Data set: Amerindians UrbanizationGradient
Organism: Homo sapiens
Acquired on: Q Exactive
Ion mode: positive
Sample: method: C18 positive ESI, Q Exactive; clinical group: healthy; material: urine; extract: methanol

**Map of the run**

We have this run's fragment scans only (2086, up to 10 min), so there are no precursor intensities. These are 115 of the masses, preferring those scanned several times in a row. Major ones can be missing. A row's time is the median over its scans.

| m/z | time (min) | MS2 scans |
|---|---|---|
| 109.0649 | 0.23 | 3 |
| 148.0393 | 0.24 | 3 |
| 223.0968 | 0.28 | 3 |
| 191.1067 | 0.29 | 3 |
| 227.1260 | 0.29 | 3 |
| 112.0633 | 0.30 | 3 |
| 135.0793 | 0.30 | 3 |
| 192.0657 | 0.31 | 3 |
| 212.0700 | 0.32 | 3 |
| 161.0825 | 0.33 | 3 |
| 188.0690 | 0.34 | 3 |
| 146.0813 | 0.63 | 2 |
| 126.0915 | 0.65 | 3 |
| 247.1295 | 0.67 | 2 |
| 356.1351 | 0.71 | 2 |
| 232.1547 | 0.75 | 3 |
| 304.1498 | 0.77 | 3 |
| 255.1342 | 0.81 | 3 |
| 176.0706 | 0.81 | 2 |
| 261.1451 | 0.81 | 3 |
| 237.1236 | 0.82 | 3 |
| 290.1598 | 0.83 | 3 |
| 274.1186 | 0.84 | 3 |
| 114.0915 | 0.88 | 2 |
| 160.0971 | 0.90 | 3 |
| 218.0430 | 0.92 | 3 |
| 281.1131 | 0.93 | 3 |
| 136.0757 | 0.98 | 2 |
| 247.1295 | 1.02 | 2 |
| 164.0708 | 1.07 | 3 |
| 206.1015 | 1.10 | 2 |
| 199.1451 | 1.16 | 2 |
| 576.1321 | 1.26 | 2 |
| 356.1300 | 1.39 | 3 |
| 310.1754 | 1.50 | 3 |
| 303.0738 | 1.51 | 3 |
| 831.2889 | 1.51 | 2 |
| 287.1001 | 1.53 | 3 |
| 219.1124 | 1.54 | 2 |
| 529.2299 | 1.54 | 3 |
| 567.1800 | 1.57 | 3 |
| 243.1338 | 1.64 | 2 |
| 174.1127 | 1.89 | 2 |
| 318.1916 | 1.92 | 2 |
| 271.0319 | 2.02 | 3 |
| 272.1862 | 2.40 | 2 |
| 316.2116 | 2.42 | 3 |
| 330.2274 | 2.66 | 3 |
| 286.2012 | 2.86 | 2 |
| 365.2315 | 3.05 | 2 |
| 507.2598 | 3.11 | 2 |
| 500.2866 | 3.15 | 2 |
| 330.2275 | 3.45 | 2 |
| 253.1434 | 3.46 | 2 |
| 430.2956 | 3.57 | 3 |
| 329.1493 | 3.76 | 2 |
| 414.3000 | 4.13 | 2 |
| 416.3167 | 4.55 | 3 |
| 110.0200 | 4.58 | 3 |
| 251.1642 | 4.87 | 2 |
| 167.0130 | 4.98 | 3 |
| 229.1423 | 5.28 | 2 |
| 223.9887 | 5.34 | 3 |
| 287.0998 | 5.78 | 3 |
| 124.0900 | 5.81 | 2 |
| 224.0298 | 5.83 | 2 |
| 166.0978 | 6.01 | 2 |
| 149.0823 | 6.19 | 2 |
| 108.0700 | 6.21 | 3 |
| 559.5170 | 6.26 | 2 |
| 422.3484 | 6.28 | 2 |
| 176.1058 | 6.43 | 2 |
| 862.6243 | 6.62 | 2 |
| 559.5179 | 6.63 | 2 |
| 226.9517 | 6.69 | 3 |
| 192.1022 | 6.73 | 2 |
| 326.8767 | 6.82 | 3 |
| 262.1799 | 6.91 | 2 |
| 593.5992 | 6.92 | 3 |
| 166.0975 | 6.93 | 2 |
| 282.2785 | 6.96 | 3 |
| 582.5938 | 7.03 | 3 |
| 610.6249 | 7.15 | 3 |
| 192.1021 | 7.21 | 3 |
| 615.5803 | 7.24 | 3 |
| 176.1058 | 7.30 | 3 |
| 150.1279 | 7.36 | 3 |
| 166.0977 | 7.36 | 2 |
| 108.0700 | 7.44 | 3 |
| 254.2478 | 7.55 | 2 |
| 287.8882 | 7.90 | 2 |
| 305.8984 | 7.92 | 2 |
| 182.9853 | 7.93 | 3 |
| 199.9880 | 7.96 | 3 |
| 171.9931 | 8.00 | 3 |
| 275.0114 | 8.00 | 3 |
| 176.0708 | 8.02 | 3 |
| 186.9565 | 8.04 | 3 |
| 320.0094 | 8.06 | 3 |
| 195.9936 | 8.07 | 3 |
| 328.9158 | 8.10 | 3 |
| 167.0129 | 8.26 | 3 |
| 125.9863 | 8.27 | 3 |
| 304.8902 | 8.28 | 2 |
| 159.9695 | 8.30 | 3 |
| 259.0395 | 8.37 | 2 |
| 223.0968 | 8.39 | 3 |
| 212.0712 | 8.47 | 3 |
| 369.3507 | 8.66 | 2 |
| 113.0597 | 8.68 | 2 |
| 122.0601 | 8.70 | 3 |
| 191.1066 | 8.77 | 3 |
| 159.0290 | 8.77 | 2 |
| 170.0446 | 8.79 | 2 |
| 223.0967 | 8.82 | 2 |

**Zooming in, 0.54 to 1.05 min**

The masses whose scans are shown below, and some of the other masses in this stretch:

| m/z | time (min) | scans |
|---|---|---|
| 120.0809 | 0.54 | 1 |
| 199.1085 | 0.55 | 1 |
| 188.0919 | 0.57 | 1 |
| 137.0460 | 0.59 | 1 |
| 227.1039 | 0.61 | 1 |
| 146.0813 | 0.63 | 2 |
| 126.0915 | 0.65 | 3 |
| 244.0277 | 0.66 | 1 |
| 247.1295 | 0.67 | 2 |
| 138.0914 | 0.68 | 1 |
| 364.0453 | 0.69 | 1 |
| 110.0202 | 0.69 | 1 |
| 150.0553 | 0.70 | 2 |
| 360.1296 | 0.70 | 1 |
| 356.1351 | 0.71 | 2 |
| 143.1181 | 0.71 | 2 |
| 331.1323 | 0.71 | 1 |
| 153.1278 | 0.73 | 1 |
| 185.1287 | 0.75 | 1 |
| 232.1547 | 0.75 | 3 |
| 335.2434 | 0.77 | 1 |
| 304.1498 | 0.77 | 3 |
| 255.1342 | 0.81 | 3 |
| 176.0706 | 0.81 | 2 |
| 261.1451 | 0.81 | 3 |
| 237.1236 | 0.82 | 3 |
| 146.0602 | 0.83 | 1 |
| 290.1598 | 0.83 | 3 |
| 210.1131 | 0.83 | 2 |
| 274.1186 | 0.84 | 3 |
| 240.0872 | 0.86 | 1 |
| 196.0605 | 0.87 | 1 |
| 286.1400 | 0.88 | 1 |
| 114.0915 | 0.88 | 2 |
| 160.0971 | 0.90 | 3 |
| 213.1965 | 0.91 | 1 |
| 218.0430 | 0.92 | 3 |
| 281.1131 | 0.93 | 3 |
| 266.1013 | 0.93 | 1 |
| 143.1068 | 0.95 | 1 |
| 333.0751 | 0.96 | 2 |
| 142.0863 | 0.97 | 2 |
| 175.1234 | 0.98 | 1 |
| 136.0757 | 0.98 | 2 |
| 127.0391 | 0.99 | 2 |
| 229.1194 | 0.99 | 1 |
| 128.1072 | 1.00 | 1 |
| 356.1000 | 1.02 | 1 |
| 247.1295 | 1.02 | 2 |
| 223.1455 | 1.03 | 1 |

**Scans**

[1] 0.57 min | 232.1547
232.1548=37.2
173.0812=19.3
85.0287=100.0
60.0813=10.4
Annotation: Lipid: CAR 4:0 (C11H21NO4, [M+H]+).
Assigned peaks:
  60.0813 C3H10N+
  85.0287 C4H5O2+
  173.0812 C8H13O4+ loss of C3H9N
  232.1548 C11H22NO4+ (precursor)

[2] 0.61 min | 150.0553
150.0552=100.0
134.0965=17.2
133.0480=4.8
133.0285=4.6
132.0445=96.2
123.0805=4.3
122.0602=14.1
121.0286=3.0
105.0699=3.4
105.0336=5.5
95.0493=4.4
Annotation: Ion formula C8H8NO2+; adduct and structure open. (p = 1.00).
Assigned peaks:
  95.0493 C6H7O+ loss of C2HNO
  105.0336 C7H5O+ loss of CH3NO
  122.0602 C7H8NO+ loss of CO
  132.0445 C8H6NO+ loss of H2O
  133.0285 C8H5O2+ loss of NH3
  150.0552 C8H8NO2+ (precursor)

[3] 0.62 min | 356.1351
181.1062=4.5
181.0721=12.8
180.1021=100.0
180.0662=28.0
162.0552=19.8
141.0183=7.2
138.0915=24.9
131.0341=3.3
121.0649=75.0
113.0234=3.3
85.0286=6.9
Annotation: C16H22NO8+; most likely C16H21NO8 as [M+H]+. No structure assigned. (p = 0.99). Likely class: Organooxygen compounds.
Possible structures for C16H21NO8 [M+H]+ (probability):
  CC(=O)NCCc1ccc(OC2OC(C(=O)O)C(O)C(O)C2O)cc1 (in silico): 0.21
  something else: 0.79
Assigned peaks:
  85.0286 C4H5O2+
  121.0649 C8H9O+
  138.0915 C8H12NO+
  141.0183 C6H5O4+
  162.0552 C9H8NO2+
  180.0662 C9H10NO3+
  180.1021 C10H14NO2+

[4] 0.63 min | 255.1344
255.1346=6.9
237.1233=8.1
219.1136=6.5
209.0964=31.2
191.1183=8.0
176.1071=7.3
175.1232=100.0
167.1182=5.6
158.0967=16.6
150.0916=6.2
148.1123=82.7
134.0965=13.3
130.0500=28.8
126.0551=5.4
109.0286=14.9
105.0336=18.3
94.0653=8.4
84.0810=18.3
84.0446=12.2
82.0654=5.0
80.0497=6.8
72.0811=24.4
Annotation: C12H19N2O4+; most likely C12H18N2O4 as [M+H]+. No structure assigned. (p = 0.93). Likely class: Carboxylic acids and derivatives.
Possible structures for C12H18N2O4 [M+H]+ (probability):
  pyrraline, NC(CCCCn1c(C=O)ccc1CO)C(=O)O: 0.20
  CCC=CC=CC(=O)NC(CCC(N)=O)C(=O)O (in silico): 0.03
  something else: 0.77
Assigned peaks:
  72.0811 C4H10N+
  80.0497 C5H6N+
  82.0654 C5H8N+
  84.0446 C4H6NO+
  84.0810 C5H10N+
  94.0653 C6H8N+
  105.0336 C7H5O+
  109.0286 C6H5O2+
  126.0551 C6H8NO2+
  130.0500 C5H8NO3+
  134.0965 C9H12N+
  148.1123 C10H14N+
  150.0916 C9H12NO+
  158.0967 C11H12N+
  167.1182 C9H15N2O+ loss of C3H4O3
  175.1232 C11H15N2+ loss of CH4O4
  176.1071 C11H14NO+ loss of CH5NO3
  191.1183 C11H15N2O+ loss of CH2O2 + H2O
  219.1136 C12H15N2O2+ loss of 2 H2O
  237.1233 C12H17N2O3+ loss of H2O
  255.1346 C12H19N2O4+ (precursor)

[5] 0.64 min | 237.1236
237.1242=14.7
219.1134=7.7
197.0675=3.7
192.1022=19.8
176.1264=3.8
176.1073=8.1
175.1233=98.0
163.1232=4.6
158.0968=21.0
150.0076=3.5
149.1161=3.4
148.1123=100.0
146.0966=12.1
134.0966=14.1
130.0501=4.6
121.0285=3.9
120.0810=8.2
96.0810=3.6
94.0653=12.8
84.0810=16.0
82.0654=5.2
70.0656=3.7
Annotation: Appears at about the same time as scan 4, and the two masses fit one molecule, C12H18N2O4, as [M+H]+ there and [M+H-H2O]+ here. That would make the ion C12H17N2O3+.
Possible structures for C12H18N2O4 [M+H-H2O]+ (probability):
  pyrraline, NC(CCCCn1c(C=O)ccc1CO)C(=O)O: 0.25
  something else: 0.75
Assigned peaks:
  82.0654 C5H8N+
  84.0810 C5H10N+
  94.0653 C6H8N+
  120.0810 C8H10N+
  130.0501 C5H8NO3+
  134.0966 C9H12N+
  146.0966 C10H12N+ loss of C2H5NO3
  148.1123 C10H14N+ loss of C2H3NO3
  158.0968 C11H12N+ loss of CH5NO3
  163.1232 C10H15N2+ loss of C2H2O3
  175.1233 C11H15N2+ loss of CH2O3
  176.1073 C11H14NO+ loss of CH3NO2
  192.1022 C11H14NO2+ loss of CH3NO
  219.1134 C12H15N2O2+ loss of H2O
  237.1242 C12H17N2O3+ (precursor)

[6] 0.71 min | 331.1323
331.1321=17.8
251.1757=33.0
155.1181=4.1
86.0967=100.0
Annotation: Tentative formulas, best first: C14H23N2O5S+ 0.32. Losses from the precursor: SO3 to 251.1757. By mass alone: 86.0967 C5H12N+. Commonly read as 86.0967 (leucine or isoleucine immonium), though other structures fit.

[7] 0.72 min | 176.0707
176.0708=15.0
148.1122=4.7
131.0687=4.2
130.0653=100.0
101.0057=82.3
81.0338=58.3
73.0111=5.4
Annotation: C10H10NO2+; most likely C10H9NO2 as [M+H]+. No structure assigned. (p = 0.99). Likely class: Indoles and derivatives.
Possible structures for C10H9NO2 [M+H]+ (probability):
  Indole-3-acetic acid, O=C(O)Cc1c[nH]c2ccccc12: 0.38
  1H-indol-3-ylmethyl formate, O=COCc1c[nH]c2ccccc12: 0.04
  something else: 0.58
Assigned peaks:
  81.0338 C5H5O+ loss of C5H5NO
  130.0653 C9H8N+ loss of CH2O2
  176.0708 C10H10NO2+ (precursor)

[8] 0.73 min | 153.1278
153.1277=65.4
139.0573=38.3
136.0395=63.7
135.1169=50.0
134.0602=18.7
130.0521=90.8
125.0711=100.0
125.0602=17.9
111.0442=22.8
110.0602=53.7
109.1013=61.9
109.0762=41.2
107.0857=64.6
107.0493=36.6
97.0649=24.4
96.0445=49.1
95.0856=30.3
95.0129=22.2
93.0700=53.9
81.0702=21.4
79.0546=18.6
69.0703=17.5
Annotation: Ion formula C10H17O+; adduct and structure open.

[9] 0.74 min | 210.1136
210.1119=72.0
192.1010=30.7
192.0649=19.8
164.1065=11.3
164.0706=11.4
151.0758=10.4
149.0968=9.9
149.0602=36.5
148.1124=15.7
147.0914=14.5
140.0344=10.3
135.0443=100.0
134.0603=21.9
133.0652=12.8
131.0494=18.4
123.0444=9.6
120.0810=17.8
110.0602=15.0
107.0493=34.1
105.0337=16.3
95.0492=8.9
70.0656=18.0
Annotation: Ion formula C11H16NO3+; adduct and structure open. (p = 0.94).
Assigned peaks:
  70.0656 C4H8N+
  95.0492 C6H7O+
  105.0337 C7H5O+
  107.0493 C7H7O+
  110.0602 C6H8NO+
  120.0810 C8H10N+ loss of C3H6O3
  123.0444 C7H7O2+ loss of C4H9NO
  131.0494 C9H7O+
  133.0652 C9H9O+ loss of C2H7NO2
  134.0603 C8H8NO+ loss of C3H8O2
  135.0443 C8H7O2+ loss of C3H9NO
  140.0344 C6H6NO3+ loss of C5H10
  148.1124 C10H14N+ loss of CH2O3
  149.0602 C9H9O2+ loss of C2H7NO
  149.0968 C10H13O+ loss of CH3NO2
  151.0758 C9H11O2+ loss of C2H5NO
  164.0706 C9H10NO2+ loss of C2H6O
  164.1065 C10H14NO+ loss of CH2O2
  210.1119 C11H16NO3+ (precursor)

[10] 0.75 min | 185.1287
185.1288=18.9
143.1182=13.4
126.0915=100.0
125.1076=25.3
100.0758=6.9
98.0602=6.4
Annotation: Ion formula C9H17N2O2+; adduct and structure open. (p = 1.00). Likely class: Pyrrolidines.
Assigned peaks:
  98.0602 C5H8NO+ loss of C4H9NO
  100.0758 C5H10NO+ loss of C4H7NO
  125.1076 C7H13N2+ loss of C2H4O2
  126.0915 C7H12NO+ loss of C2H5NO
  143.1182 C7H15N2O+ loss of C2H2O
  185.1288 C9H17N2O2+ (precursor)

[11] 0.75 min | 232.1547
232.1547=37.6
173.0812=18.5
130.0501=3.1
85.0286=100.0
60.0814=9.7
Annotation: CAR 4:0, C11H22NO4, [M]+ (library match). Class: acylcarnitine.
Assigned peaks:
  60.0814 C3H10N+
  85.0286 C4H5O2+
  173.0812 C8H13O4+ loss of C3H9N
  232.1547 C11H22NO4+ (precursor)

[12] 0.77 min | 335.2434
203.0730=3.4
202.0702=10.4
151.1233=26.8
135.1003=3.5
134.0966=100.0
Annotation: Tentative formulas, best first: C18H31N4O2+ 0.08. By mass alone: 151.1233 C9H15N2+, 134.0966 C9H12N+.

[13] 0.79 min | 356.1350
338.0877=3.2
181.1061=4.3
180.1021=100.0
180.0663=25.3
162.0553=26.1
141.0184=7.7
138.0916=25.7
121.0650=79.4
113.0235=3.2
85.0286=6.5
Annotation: C16H22NO8+; most likely C16H21NO8 as [M+H]+. No structure assigned. (p = 0.99). Likely class: Organooxygen compounds.
Possible structures for C16H21NO8 [M+H]+ (probability):
  CC(=O)NCCc1ccc(OC2OC(C(=O)O)C(O)C(O)C2O)cc1 (in silico): 0.21
  something else: 0.79
Assigned peaks:
  85.0286 C4H5O2+
  121.0650 C8H9O+
  138.0916 C8H12NO+
  141.0184 C6H5O4+
  162.0553 C9H8NO2+
  180.0663 C9H10NO3+
  180.1021 C10H14NO2+

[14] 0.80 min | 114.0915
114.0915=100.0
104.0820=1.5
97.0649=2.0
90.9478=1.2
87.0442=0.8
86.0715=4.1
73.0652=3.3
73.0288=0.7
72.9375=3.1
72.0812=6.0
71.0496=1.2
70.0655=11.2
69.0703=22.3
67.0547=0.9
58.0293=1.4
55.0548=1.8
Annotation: Ion formula C6H12NO+; adduct and structure open. (p = 1.00).
Assigned peaks:
  55.0548 C4H7+ loss of C2H5NO
  58.0293 C2H4NO+ loss of C4H8
  67.0547 C5H7+ loss of CH5NO
  69.0703 C5H9+ loss of CH3NO
  70.0655 C4H8N+ loss of C2H4O
  71.0496 C4H7O+ loss of C2H5N
  72.0812 C4H10N+ loss of C2H2O
  73.0652 C4H9O+ loss of C2H3N
  97.0649 C6H9O+ loss of NH3
  114.0915 C6H12NO+ (precursor)

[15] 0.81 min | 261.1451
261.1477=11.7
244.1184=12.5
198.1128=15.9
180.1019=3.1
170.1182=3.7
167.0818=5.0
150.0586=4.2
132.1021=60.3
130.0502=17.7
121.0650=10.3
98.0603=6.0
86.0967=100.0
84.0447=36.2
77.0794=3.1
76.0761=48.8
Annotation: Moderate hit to gamma-Glutamylleucine, CC(C)CC(NC(=O)CCC(N)C(=O)O)C(=O)O; C11H20N2O5 as [M+H]+. The formula is firmer than the structure. (Organic acids and derivatives > Carboxylic acids and derivatives).
Assigned peaks:
  84.0447 C4H6NO+
  86.0967 C5H12N+
  130.0502 C5H8NO3+
  132.1021 C6H14NO2+
  170.1182 C9H16NO2+ loss of C2H5NO3
  198.1128 C10H16NO3+ loss of CH5NO2
  244.1184 C11H18NO5+ loss of NH3
  261.1477 C11H21N2O5+ (precursor)

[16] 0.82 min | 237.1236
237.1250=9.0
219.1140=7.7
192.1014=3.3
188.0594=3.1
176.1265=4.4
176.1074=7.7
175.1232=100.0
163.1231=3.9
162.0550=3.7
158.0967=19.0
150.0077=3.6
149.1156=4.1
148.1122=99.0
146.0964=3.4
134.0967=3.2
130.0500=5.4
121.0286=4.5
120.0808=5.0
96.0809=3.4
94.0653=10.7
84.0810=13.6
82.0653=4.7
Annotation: Comes out with scan 4, and the two masses fit one molecule, C12H18N2O4, as [M+H]+ there and [M+H-H2O]+ here. The ion is then C12H17N2O3+.
Possible structures for C12H18N2O4 [M+H-H2O]+ (probability):
  pyrraline, NC(CCCCn1c(C=O)ccc1CO)C(=O)O: 0.25
  something else: 0.75
Assigned peaks:
  82.0653 C5H8N+
  84.0810 C5H10N+
  94.0653 C6H8N+
  120.0808 C8H10N+
  121.0286 C7H5O2+
  130.0500 C5H8NO3+
  148.1122 C10H14N+ loss of C2H3NO3
  158.0967 C11H12N+ loss of CH5NO3
  175.1232 C11H15N2+ loss of CH2O3
  176.1074 C11H14NO+ loss of CH3NO2
  219.1140 C12H15N2O2+ loss of H2O
  237.1250 C12H17N2O3+ (precursor)

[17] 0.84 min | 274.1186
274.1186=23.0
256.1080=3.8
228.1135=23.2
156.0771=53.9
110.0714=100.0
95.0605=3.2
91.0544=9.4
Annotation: Level 2: C14H15N3O3 | [M+H]+ | O=C(Cc1ccccc1)NC(Cc1cnc[nH]1)C(=O)O.
Assigned peaks:
  91.0544 C7H7+ benzyl/tropylium
  95.0605 C5H7N2+
  110.0714 C5H8N3+ histidine immonium
  156.0771 C6H10N3O2+ (*NC(Cc1cnc[nH]1)C(=O)O)
  228.1135 C13H14N3O+ loss of CH2O2
  256.1080 C14H14N3O2+ loss of H2O
  274.1186 C14H16N3O3+ (precursor)

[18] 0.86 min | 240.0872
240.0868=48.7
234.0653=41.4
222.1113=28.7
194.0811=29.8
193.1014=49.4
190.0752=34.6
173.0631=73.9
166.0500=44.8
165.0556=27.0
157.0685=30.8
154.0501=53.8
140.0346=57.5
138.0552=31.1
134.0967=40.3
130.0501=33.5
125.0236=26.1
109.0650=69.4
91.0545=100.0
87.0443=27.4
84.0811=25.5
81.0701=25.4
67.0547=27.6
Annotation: Tentative composition C11H14NO5+. (p = 0.88).
Assigned peaks:
  67.0547 C5H7+
  81.0701 C6H9+
  84.0811 C5H10N+
  87.0443 C4H7O2+
  91.0545 C7H7+
  109.0650 C7H9O+
  125.0236 C6H5O3+
  130.0501 C5H8NO3+
  134.0967 C9H12N+
  138.0552 C7H8NO2+
  140.0346 C6H6NO3+
  154.0501 C7H8NO3+ loss of C4H6O2
  165.0556 C9H9O3+ loss of C2H5NO2
  166.0500 C8H8NO3+ loss of C3H6O2
  194.0811 C10H12NO3+ loss of CH2O2
  240.0868 C11H14NO5+ (precursor)

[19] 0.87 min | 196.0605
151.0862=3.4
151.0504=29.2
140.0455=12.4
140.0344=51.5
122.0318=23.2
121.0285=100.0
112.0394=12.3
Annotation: C9H10NO4+; most likely C9H9NO4 as [M+H]+. No structure assigned. (p = 0.96).
Possible structures for C9H9NO4 [M+H]+ (probability):
  Salicyluric acid, O=C(O)CNC(=O)c1ccccc1O: 0.06
  m-Hydroxyhippuric acid, O=C(O)CNC(=O)c1cccc(O)c1: 0.04
  4-Hydroxyhippuric acid, O=C(O)CNC(=O)c1ccc(O)cc1: 0.04
  something else: 0.86
Assigned peaks:
  112.0394 C5H6NO2+ loss of C4H4O2
  121.0285 C7H5O2+ loss of C2H5NO2
  140.0344 C6H6NO3+ loss of C3H4O

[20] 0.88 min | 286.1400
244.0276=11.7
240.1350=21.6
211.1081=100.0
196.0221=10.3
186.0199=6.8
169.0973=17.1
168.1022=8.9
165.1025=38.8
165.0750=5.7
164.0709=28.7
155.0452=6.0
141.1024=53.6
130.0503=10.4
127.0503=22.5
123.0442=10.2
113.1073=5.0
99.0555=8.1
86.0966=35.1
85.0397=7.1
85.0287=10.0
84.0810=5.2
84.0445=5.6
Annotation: C12H20N3O5+; most likely C12H19N3O5 as [M+H]+. No structure assigned. (p = 0.73).
Assigned peaks:
  84.0445 C4H6NO+
  84.0810 C5H10N+
  85.0287 C4H5O2+
  85.0397 C3H5N2O+
  86.0966 C5H12N+
  99.0555 C4H7N2O+
  113.1073 C6H13N2+
  123.0442 C7H7O2+
  127.0503 C5H7N2O2+
  130.0503 C5H8NO3+
  141.1024 C7H13N2O+
  155.0452 C6H7N2O3+
  164.0709 C9H10NO2+
  165.1025 C9H13N2O+
  168.1022 C9H14NO2+
  169.0973 C8H13N2O2+
  211.1081 C10H15N2O3+ loss of C2H5NO2
  240.1350 C11H18N3O3+ loss of CH2O2

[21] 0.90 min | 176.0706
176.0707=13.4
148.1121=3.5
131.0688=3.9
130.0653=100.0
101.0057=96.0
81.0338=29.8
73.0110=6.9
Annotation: C10H10NO2+; most likely C10H9NO2 as [M+H]+. No structure assigned. (p = 0.99). Likely class: Indoles and derivatives.
Possible structures for C10H9NO2 [M+H]+ (probability):
  Indole-3-acetic acid, O=C(O)Cc1c[nH]c2ccccc12: 0.38
  1H-indol-3-ylmethyl formate, O=COCc1c[nH]c2ccccc12: 0.04
  something else: 0.58
Assigned peaks:
  81.0338 C5H5O+ loss of C5H5NO
  130.0653 C9H8N+ loss of CH2O2
  176.0707 C10H10NO2+ (precursor)

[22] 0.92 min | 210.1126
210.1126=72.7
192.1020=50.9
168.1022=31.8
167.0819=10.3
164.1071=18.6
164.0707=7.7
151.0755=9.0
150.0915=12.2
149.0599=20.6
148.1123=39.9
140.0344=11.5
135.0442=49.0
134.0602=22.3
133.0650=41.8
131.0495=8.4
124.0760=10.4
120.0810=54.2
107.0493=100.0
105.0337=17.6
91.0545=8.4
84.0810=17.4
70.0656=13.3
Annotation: Ion formula C11H16NO3+; adduct and structure open. (p = 0.99).
Assigned peaks:
  70.0656 C4H8N+
  84.0810 C5H10N+
  91.0545 C7H7+
  105.0337 C7H5O+
  107.0493 C7H7O+
  120.0810 C8H10N+ loss of C3H6O3
  124.0760 C7H10NO+ loss of C4H6O2
  131.0495 C9H7O+
  133.0650 C9H9O+ loss of C2H7NO2
  134.0602 C8H8NO+ loss of C3H8O2
  135.0442 C8H7O2+ loss of C3H9NO
  140.0344 C6H6NO3+ loss of C5H10
  148.1123 C10H14N+ loss of CH2O3
  149.0599 C9H9O2+ loss of C2H7NO
  150.0915 C9H12NO+ loss of C2H4O2
  151.0755 C9H11O2+ loss of C2H5NO
  164.0707 C9H10NO2+ loss of C2H6O
  164.1071 C10H14NO+ loss of CH2O2
  168.1022 C9H14NO2+ loss of C2H2O
  192.1020 C11H14NO2+ loss of H2O
  210.1126 C11H16NO3+ (precursor)

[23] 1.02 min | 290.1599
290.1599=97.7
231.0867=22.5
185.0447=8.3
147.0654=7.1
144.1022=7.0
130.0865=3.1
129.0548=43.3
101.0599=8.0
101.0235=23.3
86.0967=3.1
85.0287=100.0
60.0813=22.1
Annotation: [M+H]+ of CAR 6:1;O2, C13H23NO6 (rule-based lipid annotation).
Assigned peaks:
  60.0813 C3H10N+
  85.0287 C4H5O2+
  101.0235 C4H5O3+
  101.0599 C5H9O2+
  129.0548 C6H9O3+
  144.1022 C7H14NO2+
  147.0654 C6H11O4+
  231.0867 C10H15O6+ loss of C3H9N
  290.1599 C13H24NO6+ (precursor)

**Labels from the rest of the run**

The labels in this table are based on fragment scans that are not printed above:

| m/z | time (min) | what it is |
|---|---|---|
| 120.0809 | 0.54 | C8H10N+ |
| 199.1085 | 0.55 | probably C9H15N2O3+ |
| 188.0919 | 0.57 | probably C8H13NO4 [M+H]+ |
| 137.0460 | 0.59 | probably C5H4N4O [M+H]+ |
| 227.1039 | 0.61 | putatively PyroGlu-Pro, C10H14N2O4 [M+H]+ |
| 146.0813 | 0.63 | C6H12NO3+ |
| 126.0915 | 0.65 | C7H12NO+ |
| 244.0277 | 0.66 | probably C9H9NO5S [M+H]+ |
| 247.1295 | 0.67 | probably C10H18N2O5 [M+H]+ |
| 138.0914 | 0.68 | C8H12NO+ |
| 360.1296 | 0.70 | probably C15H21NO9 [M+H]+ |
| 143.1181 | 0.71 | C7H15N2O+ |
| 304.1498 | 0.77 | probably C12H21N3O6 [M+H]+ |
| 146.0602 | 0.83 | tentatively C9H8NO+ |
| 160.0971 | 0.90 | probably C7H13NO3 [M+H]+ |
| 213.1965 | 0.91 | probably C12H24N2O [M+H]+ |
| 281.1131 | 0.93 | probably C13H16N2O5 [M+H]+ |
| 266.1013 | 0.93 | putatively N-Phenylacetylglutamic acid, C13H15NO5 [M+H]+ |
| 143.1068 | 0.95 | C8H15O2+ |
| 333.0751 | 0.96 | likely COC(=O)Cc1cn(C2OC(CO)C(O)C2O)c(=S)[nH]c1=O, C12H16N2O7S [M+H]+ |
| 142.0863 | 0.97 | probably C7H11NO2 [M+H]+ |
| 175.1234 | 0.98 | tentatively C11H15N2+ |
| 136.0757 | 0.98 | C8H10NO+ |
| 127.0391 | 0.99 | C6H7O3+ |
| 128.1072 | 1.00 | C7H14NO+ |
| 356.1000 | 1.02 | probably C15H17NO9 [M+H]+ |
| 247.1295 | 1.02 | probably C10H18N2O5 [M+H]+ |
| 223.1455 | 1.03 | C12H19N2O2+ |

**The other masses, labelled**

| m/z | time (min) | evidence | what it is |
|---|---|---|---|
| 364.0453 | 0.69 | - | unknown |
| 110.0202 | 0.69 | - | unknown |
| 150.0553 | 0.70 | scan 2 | C8H8NO2+ |
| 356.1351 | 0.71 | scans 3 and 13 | probably C16H21NO8 [M+H]+ |
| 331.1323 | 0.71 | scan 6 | unknown |
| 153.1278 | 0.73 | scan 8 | probably C10H17O+ |
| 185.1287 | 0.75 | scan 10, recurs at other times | C9H17N2O2+ (perhaps background, or a peak's tail) |
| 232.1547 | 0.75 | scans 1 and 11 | CAR 4:0, C11H21NO4 [M+H]+ |
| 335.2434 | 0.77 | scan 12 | unknown |
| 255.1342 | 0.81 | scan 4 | probably C12H18N2O4 [M+H]+ |
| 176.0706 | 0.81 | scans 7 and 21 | probably C10H9NO2 [M+H]+ |
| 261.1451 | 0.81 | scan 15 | tentatively gamma-Glutamylleucine or an isomer, C11H20N2O5 [M+H]+ |
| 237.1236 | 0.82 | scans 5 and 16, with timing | probably [M+H-H2O]+ of the molecule that gives 255.1342 (C12H18N2O4) |
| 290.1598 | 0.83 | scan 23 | CAR 6:1;O2, C13H23NO6 [M+H]+ |
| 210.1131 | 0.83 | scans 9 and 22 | C11H16NO3+ |
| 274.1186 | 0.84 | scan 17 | putatively O=C(Cc1ccccc1)NC(Cc1cnc[nH]1)C(=O)O, C14H15N3O3 [M+H]+ |
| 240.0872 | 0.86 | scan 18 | tentatively C11H14NO5+ |
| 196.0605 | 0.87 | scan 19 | probably C9H9NO4 [M+H]+ |
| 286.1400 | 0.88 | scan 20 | probably C12H19N3O5 [M+H]+ |
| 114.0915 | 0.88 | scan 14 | C6H12NO+ |
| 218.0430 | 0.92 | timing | probably [M+Na]+ of the molecule that gives 196.0605 (C9H9NO4) |
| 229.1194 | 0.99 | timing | probably [M+H-H2O]+ of the molecule that gives 247.1295 (C10H18N2O5) |

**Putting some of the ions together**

- At 0.81 min, 2 masses probably come from one molecule, C12H18N2O4: 255.1342 [M+H]+ and 237.1236 [M+H-H2O]+.
- At 0.87 min, 2 masses probably come from one molecule, C9H9NO4: 196.0605 [M+H]+ and 218.0430 [M+Na]+.
- At 1.02 min, 2 masses probably come from one molecule, C10H18N2O5: 247.1295 [M+H]+ and 229.1194 [M+H-H2O]+.